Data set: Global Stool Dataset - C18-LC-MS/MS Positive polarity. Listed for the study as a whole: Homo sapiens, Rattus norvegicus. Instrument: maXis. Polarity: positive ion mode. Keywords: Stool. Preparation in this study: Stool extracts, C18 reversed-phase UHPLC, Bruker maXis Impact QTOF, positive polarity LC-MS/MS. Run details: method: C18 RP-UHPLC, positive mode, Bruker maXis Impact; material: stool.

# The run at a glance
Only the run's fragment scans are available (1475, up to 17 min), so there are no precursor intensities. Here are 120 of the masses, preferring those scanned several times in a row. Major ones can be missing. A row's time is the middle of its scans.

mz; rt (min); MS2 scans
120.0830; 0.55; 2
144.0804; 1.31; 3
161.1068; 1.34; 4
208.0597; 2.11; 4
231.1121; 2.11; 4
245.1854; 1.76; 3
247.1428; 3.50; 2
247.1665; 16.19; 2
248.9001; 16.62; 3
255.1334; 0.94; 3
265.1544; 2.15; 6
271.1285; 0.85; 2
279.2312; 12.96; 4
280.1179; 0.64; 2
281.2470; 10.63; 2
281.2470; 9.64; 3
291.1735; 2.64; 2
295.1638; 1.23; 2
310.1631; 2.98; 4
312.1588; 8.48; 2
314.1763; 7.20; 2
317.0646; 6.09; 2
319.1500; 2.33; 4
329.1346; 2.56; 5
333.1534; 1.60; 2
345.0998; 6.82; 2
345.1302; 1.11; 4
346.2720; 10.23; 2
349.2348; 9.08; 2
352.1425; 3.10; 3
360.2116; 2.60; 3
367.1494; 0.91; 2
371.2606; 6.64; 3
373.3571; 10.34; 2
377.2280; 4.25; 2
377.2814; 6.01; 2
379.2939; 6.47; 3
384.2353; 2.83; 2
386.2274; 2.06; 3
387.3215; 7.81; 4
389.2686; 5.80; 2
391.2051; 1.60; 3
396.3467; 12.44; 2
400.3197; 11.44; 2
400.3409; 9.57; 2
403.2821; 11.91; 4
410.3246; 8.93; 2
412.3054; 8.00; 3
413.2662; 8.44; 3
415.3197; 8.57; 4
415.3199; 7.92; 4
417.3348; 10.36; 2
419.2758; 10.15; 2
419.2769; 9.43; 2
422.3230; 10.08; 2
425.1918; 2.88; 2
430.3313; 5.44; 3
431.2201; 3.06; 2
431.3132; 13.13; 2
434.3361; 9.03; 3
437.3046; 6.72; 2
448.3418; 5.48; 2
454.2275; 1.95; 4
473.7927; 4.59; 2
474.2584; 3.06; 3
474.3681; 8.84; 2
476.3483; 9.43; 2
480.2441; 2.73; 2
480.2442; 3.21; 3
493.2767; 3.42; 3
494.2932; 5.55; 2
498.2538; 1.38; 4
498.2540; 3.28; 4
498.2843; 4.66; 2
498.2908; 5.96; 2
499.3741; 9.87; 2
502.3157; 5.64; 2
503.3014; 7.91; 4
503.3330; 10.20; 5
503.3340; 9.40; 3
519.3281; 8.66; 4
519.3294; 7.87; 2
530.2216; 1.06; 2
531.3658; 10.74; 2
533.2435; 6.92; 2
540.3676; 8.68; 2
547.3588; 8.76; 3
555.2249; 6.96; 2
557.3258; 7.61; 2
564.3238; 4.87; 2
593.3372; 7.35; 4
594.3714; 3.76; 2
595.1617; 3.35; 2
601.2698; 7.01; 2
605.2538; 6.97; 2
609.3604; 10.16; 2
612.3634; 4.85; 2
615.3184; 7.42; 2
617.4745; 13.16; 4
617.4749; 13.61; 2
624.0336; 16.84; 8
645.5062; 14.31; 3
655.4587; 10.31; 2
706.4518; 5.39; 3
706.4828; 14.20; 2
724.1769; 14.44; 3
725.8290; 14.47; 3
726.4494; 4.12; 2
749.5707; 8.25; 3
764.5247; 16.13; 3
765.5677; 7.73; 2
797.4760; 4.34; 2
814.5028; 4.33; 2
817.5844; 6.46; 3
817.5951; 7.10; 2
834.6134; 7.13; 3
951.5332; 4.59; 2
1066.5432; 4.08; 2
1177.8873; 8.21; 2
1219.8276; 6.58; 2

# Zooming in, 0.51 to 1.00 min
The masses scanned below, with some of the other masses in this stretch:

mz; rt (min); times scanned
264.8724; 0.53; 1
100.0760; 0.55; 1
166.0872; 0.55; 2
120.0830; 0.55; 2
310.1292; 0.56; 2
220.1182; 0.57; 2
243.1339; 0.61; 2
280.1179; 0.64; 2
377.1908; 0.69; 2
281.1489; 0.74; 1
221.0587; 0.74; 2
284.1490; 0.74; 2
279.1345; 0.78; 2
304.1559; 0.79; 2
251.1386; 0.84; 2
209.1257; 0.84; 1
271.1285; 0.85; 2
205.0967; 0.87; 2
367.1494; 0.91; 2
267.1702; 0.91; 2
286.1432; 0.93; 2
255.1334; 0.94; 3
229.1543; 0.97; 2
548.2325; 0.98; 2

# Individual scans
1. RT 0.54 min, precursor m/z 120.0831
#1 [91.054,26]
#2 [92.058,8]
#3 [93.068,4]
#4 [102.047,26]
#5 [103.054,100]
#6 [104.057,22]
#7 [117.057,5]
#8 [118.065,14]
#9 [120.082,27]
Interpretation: The ion is C8H10N+.
Annotated peaks:
  120.082: precursor
  103.054: C8H7+
  93.068: C7H9+
  91.054: C7H7+

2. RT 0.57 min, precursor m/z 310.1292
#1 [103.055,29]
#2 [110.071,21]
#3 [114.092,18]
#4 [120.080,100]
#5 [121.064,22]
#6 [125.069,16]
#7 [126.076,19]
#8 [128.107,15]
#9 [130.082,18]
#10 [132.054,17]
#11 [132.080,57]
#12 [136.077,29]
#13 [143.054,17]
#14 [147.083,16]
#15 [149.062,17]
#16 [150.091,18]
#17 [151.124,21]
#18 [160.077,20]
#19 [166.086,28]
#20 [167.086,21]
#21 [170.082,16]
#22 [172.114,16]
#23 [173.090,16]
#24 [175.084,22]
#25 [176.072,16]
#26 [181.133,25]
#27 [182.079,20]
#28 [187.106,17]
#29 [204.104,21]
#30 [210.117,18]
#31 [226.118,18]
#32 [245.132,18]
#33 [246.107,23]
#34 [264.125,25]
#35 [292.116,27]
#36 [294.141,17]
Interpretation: Best ion formula, uncertain: C15H20NO6+.
Annotated peaks:
  292.116: C15H18NO5+
  264.125: C14H18NO4+
  204.104: C12H14NO2+
  176.072: C10H10NO2+
  170.082: C8H12NO3+
  167.086: C13H11+
  166.086: C9H12NO2+
  150.091: C9H12NO+
  136.077: C8H10NO+
  132.080: C9H10N+
  128.107: C7H14NO+
  121.064: C8H9O+
  120.080: C8H10N+
  114.092: C6H12NO+
  103.055: C8H7+

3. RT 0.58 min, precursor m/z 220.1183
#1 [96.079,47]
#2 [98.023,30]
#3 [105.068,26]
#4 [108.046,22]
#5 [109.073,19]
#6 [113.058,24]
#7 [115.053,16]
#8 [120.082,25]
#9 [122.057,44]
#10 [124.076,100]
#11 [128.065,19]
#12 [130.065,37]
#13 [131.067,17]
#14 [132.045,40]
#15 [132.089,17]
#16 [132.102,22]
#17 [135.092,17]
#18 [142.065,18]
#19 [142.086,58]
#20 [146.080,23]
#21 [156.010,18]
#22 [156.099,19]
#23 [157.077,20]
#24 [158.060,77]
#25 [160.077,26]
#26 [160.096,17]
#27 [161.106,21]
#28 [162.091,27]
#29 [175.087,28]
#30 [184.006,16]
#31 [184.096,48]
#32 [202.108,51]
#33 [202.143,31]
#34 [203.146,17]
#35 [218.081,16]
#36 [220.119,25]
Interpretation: Best ion formula, uncertain: C9H18NO5+.
Annotated peaks:
  220.119: precursor
  202.108: C9H16NO4+
  184.096: C9H14NO3+
  160.096: C7H14NO3+
  146.080: C6H12NO3+
  142.086: C7H12NO2+
  132.102: C6H14NO2+
  132.045: C8H6NO+
  130.065: C9H8N+
  124.076: C7H10NO+
  120.082: C8H10N+
  113.058: C6H9O2+
  108.046: C6H6NO+
  105.068: C8H9+
  98.023: C4H4NO2+
  96.079: C6H10N+
Candidates for C9H17NO5 [M+H]+, with the chance of each:
  0.28 pantothenic acid, CC(C)(CO)C(O)C(=O)NCCC(=O)O
  0.04 CC(=O)OC1C(O)C(O)CN(C)C1CO (in silico)
  0.68 other

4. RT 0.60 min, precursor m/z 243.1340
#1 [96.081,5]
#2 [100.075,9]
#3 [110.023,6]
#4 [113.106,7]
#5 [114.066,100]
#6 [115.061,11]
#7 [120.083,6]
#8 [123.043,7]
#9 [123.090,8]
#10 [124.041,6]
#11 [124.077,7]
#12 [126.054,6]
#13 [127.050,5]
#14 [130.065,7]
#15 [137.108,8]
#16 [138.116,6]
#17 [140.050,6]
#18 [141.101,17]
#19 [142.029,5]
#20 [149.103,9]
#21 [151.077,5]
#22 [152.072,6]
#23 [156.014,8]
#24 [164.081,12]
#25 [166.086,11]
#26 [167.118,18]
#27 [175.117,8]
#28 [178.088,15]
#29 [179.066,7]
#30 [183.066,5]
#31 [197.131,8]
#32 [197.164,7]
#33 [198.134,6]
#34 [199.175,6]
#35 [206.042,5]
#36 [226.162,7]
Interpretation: Best ion formula, uncertain: C11H19N2O4+. A better scan would help confirm this.
Annotated peaks:
  183.066: C9H11O4+
  167.118: C9H15N2O+
  166.086: C9H12NO2+
  152.072: C8H10NO2+
  141.101: C7H13N2O+
  140.050: C10H6N+
  137.108: C8H13N2+
  130.065: C9H8N+
  127.050: C5H7N2O2+
  126.054: C6H8NO2+
  124.077: C7H10NO+
  124.041: C6H6NO2+
  123.090: C7H11N2+
  123.043: C7H7O2+
  113.106: C6H13N2+
  110.023: C5H4NO2+
  100.075: C5H10NO+
  96.081: C6H10N+

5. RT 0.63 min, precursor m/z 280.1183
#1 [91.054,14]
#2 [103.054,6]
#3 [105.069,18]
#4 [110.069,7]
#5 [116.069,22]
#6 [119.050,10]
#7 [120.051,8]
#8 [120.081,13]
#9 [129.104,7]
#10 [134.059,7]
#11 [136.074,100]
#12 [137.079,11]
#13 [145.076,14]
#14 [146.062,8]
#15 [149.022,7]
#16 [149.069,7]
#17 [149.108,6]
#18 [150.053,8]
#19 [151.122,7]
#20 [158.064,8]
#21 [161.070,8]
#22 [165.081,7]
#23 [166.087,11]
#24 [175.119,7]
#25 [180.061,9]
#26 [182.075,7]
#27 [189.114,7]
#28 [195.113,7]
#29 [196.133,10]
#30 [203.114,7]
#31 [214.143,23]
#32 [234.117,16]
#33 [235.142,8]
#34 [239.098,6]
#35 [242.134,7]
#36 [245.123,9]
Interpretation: Likely formula C14H17NO5 ([M+H]+, ion C14H18NO5+).
Annotated peaks:
  196.133: C11H18NO2+
  166.087: C9H12NO2+
  150.053: C8H8NO2+
  149.022: C8H5O3+
  136.074: C8H10NO+
  134.059: C8H8NO+
  120.081: C8H10N+
  119.050: C8H7O+
  116.069: C5H10NO2+
  105.069: C8H9+
  103.054: C8H7+
  91.054: C7H7+

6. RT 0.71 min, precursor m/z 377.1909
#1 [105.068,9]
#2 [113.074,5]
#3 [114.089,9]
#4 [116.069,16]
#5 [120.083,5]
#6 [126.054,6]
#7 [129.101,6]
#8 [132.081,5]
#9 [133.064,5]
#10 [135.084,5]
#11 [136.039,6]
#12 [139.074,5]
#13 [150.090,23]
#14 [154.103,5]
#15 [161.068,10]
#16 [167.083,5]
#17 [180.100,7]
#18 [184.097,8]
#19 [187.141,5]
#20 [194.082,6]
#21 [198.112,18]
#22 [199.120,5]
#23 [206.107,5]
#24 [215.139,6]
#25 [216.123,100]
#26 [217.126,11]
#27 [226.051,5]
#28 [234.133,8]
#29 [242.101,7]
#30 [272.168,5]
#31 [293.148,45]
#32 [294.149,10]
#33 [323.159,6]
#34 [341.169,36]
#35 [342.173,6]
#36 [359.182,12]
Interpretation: Likely formula C16H28N2O8 ([M+H]+, ion C16H29N2O8+). Likely class: Carboxylic acids and derivatives.
Annotated peaks:
  359.182: C16H27N2O7+
  341.169: C16H25N2O6+
  323.159: C16H23N2O5+
  293.148: C15H21N2O4+
  242.101: C11H16NO5+
  234.133: C10H20NO5+
  216.123: C10H18NO4+
  215.139: C10H19N2O3+
  198.112: C10H16NO3+
  194.082: C10H12NO3+
  184.097: C9H14NO3+
  180.100: C10H14NO2+
  167.083: C13H11+
  150.090: C9H12NO+
  139.074: C8H11O2+
  136.039: C7H6NO2+
  133.064: C9H9O+
  132.081: C9H10N+
  129.101: C6H13N2O+
  126.054: C6H8NO2+
  116.069: C5H10NO2+
  114.089: C6H12NO+
  105.068: C8H9+
Candidates for C16H28N2O8 [M+H]+, with the chance of each:
  0.14 CC(C)C(NCC(=O)C(O)C(O)C(O)CO)C(=O)N1CCCC1C(=O)O (in silico)
  0.86 other

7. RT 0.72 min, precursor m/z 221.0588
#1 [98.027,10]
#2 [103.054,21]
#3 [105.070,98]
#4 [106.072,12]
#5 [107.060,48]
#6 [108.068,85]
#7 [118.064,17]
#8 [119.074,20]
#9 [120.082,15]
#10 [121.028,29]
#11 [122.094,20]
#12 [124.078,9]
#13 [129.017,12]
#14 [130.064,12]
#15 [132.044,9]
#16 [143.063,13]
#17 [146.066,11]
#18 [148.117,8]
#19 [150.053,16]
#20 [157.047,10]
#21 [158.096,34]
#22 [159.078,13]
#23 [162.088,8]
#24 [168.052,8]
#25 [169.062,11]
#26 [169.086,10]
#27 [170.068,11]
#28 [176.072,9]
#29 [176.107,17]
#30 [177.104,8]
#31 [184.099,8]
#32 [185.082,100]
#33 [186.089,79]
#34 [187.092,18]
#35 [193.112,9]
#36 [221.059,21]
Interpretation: Best ion formula, uncertain: C10H10ClN4+.
Annotated peaks:
  221.059: precursor
  185.082: C10H9N4+
  130.064: C9H8N+
  120.082: C8H10N+
  118.064: C8H8N+
  107.060: C6H7N2+
  105.070: C8H9+
  103.054: C8H7+

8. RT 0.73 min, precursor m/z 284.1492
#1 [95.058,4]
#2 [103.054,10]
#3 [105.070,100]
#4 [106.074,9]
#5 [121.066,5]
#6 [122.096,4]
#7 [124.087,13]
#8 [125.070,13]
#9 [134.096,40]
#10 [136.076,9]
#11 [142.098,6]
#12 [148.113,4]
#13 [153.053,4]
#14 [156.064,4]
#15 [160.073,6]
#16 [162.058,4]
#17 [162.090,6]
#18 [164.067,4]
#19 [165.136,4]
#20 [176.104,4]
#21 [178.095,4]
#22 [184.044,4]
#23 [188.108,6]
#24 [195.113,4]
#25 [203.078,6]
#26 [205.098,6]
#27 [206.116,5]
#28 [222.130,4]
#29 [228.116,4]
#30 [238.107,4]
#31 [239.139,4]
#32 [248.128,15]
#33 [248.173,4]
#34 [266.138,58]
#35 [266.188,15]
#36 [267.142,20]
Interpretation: Likely formula C14H21NO5 ([M+H]+, ion C14H22NO5+).
Annotated peaks:
  266.138: C14H20NO4+
  248.128: C14H18NO3+
  206.116: C12H16NO2+
  188.108: C12H14NO+
  162.090: C10H12NO+
  148.113: C10H14N+
  136.076: C8H10NO+
  134.096: C9H12N+
  122.096: C8H12N+
  121.066: C8H9O+
  105.070: C8H9+
  103.054: C8H7+
Candidates for C14H21NO5 [M+H]+, with the chance of each:
  0.26 3,4,5,6-tetrahydroxy-2-(2-phenylethylamino)hexanal, O=CC(NCCc1ccccc1)C(O)C(O)C(O)CO
  0.03 OCC1OC(O)C(NCCc2ccccc2)C(O)C1O (in silico)
  0.71 other

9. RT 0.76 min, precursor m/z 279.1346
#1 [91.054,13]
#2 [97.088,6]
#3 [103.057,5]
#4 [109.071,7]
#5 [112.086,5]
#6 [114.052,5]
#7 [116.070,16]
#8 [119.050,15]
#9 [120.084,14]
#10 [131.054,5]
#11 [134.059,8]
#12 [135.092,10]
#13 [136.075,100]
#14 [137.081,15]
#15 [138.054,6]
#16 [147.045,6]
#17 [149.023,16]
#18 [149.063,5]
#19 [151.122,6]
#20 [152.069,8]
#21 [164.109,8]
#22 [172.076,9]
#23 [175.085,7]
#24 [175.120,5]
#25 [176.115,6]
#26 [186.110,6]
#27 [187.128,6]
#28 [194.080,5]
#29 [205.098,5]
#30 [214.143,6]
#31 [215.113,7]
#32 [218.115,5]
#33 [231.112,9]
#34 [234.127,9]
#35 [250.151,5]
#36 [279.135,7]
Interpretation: Best ion formula, uncertain: C14H19N2O4+. Likely class: Carboxylic acids and derivatives.
Annotated peaks:
  279.135: precursor
  231.112: C13H15N2O2+
  218.115: C13H16NO2+
  205.098: C11H13N2O2+
  194.080: C10H12NO3+
  186.110: C9H16NO3+
  175.085: C10H11N2O+
  172.076: C11H10NO+
  152.069: C8H10NO2+
  151.122: C9H15N2+
  149.023: C8H5O3+
  147.045: C9H7O2+
  138.054: C7H8NO2+
  136.075: C8H10NO+
  135.092: C8H11N2+
  134.059: C8H8NO+
  119.050: C8H7O+
  116.070: C5H10NO2+
  91.054: C7H7+

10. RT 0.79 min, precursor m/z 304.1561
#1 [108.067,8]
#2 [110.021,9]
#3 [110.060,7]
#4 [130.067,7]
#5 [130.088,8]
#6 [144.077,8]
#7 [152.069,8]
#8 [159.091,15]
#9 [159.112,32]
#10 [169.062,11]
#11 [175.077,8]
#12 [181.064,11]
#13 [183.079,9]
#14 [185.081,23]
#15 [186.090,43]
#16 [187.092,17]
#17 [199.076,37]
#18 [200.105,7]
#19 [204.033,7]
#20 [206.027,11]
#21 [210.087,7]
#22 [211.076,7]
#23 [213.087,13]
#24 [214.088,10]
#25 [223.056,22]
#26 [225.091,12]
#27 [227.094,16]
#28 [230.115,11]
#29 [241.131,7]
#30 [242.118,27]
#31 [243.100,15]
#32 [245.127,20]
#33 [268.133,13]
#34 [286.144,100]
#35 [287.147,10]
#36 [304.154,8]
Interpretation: Likely formula C17H21NO4 ([M+H]+, ion C17H22NO4+).
Annotated peaks:
  304.154: precursor
  286.144: C17H20NO3+
  268.133: C17H18NO2+
  243.100: C15H15O3+
  242.118: C15H16NO2+
  230.115: C14H16NO2+
  225.091: C15H13O2+
  214.088: C13H12NO2+
  211.076: C14H11O2+
  200.105: C13H14NO+
  199.076: C13H11O2+
  186.090: C12H12NO+
  185.081: C9H13O4+
  183.079: C13H11O+
  175.077: C11H11O2+
  152.069: C8H10NO2+
  130.067: C9H8N+
  110.060: C6H8NO+
  108.067: C3H10NO3+
Candidates for C17H21NO4 [M+H]+, with the chance of each:
  0.26 Hydromorphinol, CN1CCC23c4c5ccc(O)c4OC2C(O)CCC3(O)C1C5
  0.14 CN1CCC23COc4c(O)ccc(c42)CC1C3(O)CCC=O
  0.11 nor-6-Oxycodol, COc1ccc2c3c1OC1C(O)CCC4(O)C(C2)NCCC314
  0.04 COc1ccc2c(c1O)C13CCNC(C2)C1(O)CCC(=O)C3
  0.45 other

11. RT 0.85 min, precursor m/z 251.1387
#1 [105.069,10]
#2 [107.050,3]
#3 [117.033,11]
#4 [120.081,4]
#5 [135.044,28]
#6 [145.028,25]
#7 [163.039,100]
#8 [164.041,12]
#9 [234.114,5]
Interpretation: Likely Caffeoyl putrescin, NCCCCNC(=O)C=Cc1ccc(O)c(O)c1 (C13H18N2O3, [M+H]+). Likely class: Cinnamic acids and derivatives.
Annotated peaks:
  234.114: C13H16NO3+
  163.039: C9H7O3+ caffeoyl acylium
  135.044: C8H7O2+ from *C=Cc1ccc(O)c(O)c1
  120.081: C8H10N+
  117.033: C8H5O+
  105.069: C8H9+
Candidates for C13H18N2O3 [M+H]+, with the chance of each:
  0.85 Caffeoyl putrescin, NCCCCNC(=O)C=Cc1ccc(O)c(O)c1
  0.15 other

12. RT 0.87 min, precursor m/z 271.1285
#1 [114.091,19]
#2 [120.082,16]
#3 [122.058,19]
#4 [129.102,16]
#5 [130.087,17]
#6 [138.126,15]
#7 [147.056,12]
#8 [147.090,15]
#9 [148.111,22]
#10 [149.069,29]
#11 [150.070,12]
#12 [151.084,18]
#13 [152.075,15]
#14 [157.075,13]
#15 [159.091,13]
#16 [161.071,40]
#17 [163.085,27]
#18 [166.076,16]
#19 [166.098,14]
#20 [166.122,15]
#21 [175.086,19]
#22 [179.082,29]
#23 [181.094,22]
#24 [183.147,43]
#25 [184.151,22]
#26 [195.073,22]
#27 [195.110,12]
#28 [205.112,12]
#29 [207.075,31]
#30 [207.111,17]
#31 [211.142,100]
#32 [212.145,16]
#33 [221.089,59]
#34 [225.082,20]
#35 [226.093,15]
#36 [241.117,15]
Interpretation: Best ion formula, uncertain: C12H19N2O5+. Another ion of the same compound would help confirm this.
Annotated peaks:
  241.117: C11H17N2O4+
  221.089: C11H13N2O3+
  207.111: C11H15N2O2+
  207.075: C10H11N2O3+
  183.147: C10H19N2O+
  179.082: C9H11N2O2+
  175.086: C10H11N2O+
  166.122: C10H16NO+
  163.085: C9H11N2O+
  161.071: C9H9N2O+
  159.091: C10H11N2+
  157.075: C10H9N2+
  149.069: C8H9N2O+
  148.111: C10H14N+
  147.090: C9H11N2+
  147.056: C8H7N2O+
  138.126: C9H16N+
  130.087: C6H12NO2+
  129.102: C6H13N2O+
  122.058: C7H8NO+
  120.082: C8H10N+
  114.091: C6H12NO+

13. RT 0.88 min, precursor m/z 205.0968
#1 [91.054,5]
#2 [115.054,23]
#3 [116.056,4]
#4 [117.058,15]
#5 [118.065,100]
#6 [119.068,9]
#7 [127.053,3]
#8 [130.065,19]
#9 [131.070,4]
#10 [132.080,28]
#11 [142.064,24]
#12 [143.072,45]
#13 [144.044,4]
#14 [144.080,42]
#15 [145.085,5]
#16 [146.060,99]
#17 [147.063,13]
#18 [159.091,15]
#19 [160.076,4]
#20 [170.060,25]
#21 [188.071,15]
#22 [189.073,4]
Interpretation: [M+H]+ of Tryptophan (C11H12N2O2); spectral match. NC(Cc1c[nH]c2ccccc12)C(=O)O No standard was run, so an isomer is possible. Belongs to Organoheterocyclic compounds > Indoles and derivatives.
Annotated peaks:
  188.071: C11H10NO2+
  170.060: C11H8NO+
  159.091: C10H11N2+ tryptophan immonium
  146.060: C9H8NO+
  144.080: C10H10N+
  142.064: C10H8N+
  132.080: C9H10N+ from *Cc1c[nH]c2ccccc12
  130.065: C9H8N+ indolylmethyl (quinolinium)
  127.053: C10H7+
  118.065: C8H8N+ from *c1c[nH]c2ccccc12
  115.054: C9H7+
  91.054: C7H7+

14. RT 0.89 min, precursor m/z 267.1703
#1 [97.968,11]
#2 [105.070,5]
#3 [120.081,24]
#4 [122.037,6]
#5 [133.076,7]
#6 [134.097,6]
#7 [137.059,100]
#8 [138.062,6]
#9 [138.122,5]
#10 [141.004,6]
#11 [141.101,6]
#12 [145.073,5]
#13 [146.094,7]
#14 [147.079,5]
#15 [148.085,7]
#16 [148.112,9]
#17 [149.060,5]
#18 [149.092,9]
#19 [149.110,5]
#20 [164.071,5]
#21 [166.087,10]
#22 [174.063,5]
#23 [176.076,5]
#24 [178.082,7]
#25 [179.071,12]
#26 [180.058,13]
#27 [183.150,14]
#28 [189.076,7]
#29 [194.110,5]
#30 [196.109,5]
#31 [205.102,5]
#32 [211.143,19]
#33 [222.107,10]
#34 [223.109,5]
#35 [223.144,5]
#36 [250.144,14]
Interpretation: Likely formula C14H22N2O3 ([M+H]+, ion C14H23N2O3+). A better scan would help confirm this.
Annotated peaks:
  250.144: C14H20NO3+
  223.144: C12H19N2O2+
  223.109: C11H15N2O3+
  211.143: C11H19N2O2+
  183.150: C10H19N2O+
  179.071: C10H11O3+
  166.087: C9H12NO2+
  164.071: C9H10NO2+
  149.092: C5H13N2O3+
  149.060: C9H9O2+
  148.112: C10H14N+
  147.079: C10H11O+
  141.101: C7H13N2O+
  137.059: C8H9O2+
  134.097: C9H12N+
  133.076: C8H9N2+
  120.081: C8H10N+
  105.070: C8H9+

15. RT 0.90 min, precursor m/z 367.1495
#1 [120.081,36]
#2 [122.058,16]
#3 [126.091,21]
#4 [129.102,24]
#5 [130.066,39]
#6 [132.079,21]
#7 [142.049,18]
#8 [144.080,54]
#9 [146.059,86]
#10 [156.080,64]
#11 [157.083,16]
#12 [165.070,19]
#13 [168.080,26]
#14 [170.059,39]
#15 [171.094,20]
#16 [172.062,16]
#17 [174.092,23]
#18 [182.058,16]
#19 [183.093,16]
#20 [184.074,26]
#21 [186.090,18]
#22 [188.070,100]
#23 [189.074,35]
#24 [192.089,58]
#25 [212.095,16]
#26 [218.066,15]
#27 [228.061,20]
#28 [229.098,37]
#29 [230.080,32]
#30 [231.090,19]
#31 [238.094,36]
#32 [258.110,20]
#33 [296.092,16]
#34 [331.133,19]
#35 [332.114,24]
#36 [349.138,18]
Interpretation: [M+H]+ of C17H22N2O7; best candidate, uncertain: 1-beta-D-Glucopyranosyl-L-tryptophan, NC(Cc1cn(C2OC(CO)C(O)C(O)C2O)c2ccccc12)C(=O)O.
Annotated peaks:
  349.138: C17H21N2O6+
  332.114: C17H18NO6+
  296.092: C17H14NO4+
  258.110: C15H16NO3+
  231.090: C16H11N2+
  230.080: C13H12NO3+
  229.098: C13H13N2O2+
  218.066: C8H12NO6+
  188.070: C11H10NO2+
  186.090: C12H12NO+
  183.093: C12H11N2+
  182.058: C12H8NO+
  174.092: C11H12NO+
  172.062: C7H10NO4+
  170.059: C11H8NO+
  168.080: C12H10N+
  165.070: C13H9+
  156.080: C11H10N+
  146.059: C9H8NO+
  144.080: C10H10N+
  142.049: C6H8NO3+
  132.079: C9H10N+
  130.066: C9H8N+
  129.102: C6H13N2O+
  126.091: C7H12NO+
  122.058: C7H8NO+
  120.081: C8H10N+
Candidates for C17H22N2O7 [M+H]+, with the chance of each:
  0.65 1-beta-D-Glucopyranosyl-L-tryptophan, NC(Cc1cn(C2OC(CO)C(O)C(O)C2O)c2ccccc12)C(=O)O
  0.09 Tryptophan 2-C-mannoside, NC(Cc1c(C2OC(CO)C(O)C(O)C2O)[nH]c2ccccc12)C(=O)O
  0.26 other

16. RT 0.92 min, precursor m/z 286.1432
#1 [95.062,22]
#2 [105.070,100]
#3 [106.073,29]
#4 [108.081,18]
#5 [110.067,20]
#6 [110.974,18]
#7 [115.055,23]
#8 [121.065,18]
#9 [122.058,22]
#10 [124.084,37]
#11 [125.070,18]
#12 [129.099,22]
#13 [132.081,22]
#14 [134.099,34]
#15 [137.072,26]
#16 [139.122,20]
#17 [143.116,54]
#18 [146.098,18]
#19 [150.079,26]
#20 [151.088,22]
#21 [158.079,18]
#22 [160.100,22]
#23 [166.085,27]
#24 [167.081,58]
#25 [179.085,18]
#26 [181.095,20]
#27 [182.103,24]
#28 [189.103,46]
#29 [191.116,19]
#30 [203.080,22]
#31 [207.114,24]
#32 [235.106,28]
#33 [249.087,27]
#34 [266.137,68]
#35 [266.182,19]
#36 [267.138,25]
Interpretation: Neutral losses: HF to 266.137. Low-mass fragments fit 95.062 C5H7N2+.

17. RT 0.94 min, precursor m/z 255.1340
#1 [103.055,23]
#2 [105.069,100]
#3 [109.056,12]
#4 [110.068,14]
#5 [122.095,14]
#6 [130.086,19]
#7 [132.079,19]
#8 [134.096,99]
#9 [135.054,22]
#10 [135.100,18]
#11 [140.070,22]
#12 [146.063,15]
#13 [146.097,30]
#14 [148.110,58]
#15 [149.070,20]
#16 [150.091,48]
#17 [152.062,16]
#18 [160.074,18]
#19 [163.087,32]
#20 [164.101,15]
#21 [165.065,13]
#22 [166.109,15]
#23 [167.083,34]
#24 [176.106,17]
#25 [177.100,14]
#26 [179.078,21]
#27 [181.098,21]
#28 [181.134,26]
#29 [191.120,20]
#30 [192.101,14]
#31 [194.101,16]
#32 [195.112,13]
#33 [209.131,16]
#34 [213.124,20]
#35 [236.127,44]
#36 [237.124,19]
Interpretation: Best ion formula, uncertain: C12H19N2O4+.
Annotated peaks:
  237.124: C12H17N2O3+
  213.124: C10H17N2O3+
  195.112: C10H15N2O2+
  192.101: C11H14NO2+
  191.120: C11H15N2O+
  181.134: C10H17N2O+
  181.098: C9H13N2O2+
  176.106: C11H14NO+
  167.083: C8H11N2O2+
  166.109: C6H16NO4+
  165.065: C8H9N2O2+
  163.087: C9H11N2O+
  160.074: C10H10NO+
  150.091: C9H12NO+
  149.070: C8H9N2O+
  148.110: C10H14N+
  146.097: C10H12N+
  140.070: C7H10NO2+
  135.054: C7H7N2O+
  134.096: C9H12N+
  132.079: C9H10N+
  130.086: C6H12NO2+
  122.095: C8H12N+
  105.069: C8H9+
  103.055: C8H7+

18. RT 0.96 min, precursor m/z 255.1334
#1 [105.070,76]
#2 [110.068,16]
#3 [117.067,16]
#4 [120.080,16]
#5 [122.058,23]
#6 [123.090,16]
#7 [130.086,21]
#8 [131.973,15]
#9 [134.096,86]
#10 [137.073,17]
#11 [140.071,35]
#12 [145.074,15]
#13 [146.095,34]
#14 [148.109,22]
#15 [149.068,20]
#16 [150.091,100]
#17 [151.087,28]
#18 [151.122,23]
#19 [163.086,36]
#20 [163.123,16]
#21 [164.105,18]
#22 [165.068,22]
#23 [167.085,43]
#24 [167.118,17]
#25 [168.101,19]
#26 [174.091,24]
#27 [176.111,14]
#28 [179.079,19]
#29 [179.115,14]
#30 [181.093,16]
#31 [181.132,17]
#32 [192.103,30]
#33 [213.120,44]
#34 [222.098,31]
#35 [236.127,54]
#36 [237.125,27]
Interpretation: Best ion formula, uncertain: C12H19N2O4+.
Annotated peaks:
  237.125: C12H17N2O3+
  192.103: C11H14NO2+
  181.132: C10H17N2O+
  174.091: C11H12NO+
  168.101: C9H14NO2+
  167.118: C9H15N2O+
  164.105: C10H14NO+
  163.123: C10H15N2+
  163.086: C9H11N2O+
  151.122: C9H15N2+
  151.087: C8H11N2O+
  150.091: C9H12NO+
  146.095: C10H12N+
  145.074: C9H9N2+
  140.071: C7H10NO2+
  134.096: C9H12N+
  130.086: C6H12NO2+
  123.090: C7H11N2+
  122.058: C7H8NO+
  120.080: C8H10N+
  117.067: C4H9N2O2+
  105.070: C8H9+

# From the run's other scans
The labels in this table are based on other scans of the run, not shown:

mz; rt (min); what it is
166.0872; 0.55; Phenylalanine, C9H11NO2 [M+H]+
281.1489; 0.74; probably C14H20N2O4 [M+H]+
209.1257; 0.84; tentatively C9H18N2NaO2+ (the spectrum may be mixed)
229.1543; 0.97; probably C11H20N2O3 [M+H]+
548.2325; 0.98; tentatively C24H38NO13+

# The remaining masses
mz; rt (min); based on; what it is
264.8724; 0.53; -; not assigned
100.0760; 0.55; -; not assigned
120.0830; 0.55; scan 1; C8H10N+
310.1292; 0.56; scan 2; tentatively C15H20NO6+
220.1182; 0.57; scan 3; tentatively C9H18NO5+
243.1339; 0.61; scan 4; tentatively C11H19N2O4+
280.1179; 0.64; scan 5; probably C14H17NO5 [M+H]+
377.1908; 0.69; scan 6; probably C16H28N2O8 [M+H]+
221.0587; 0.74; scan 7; tentatively C10H10ClN4+
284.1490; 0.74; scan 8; probably C14H21NO5 [M+H]+
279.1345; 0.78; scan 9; tentatively C14H19N2O4+
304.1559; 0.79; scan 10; probably C17H21NO4 [M+H]+
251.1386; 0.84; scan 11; likely Caffeoyl putrescin, C13H18N2O3 [M+H]+
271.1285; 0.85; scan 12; tentatively C12H19N2O5+
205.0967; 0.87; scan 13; putatively Tryptophan, C11H12N2O2 [M+H]+
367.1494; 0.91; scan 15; tentatively 1-beta-D-Glucopyranosyl-L-tryptophan, C17H22N2O7 [M+H]+
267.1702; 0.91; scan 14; probably C14H22N2O3 [M+H]+
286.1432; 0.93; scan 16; not assigned
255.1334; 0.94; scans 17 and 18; tentatively C12H19N2O4+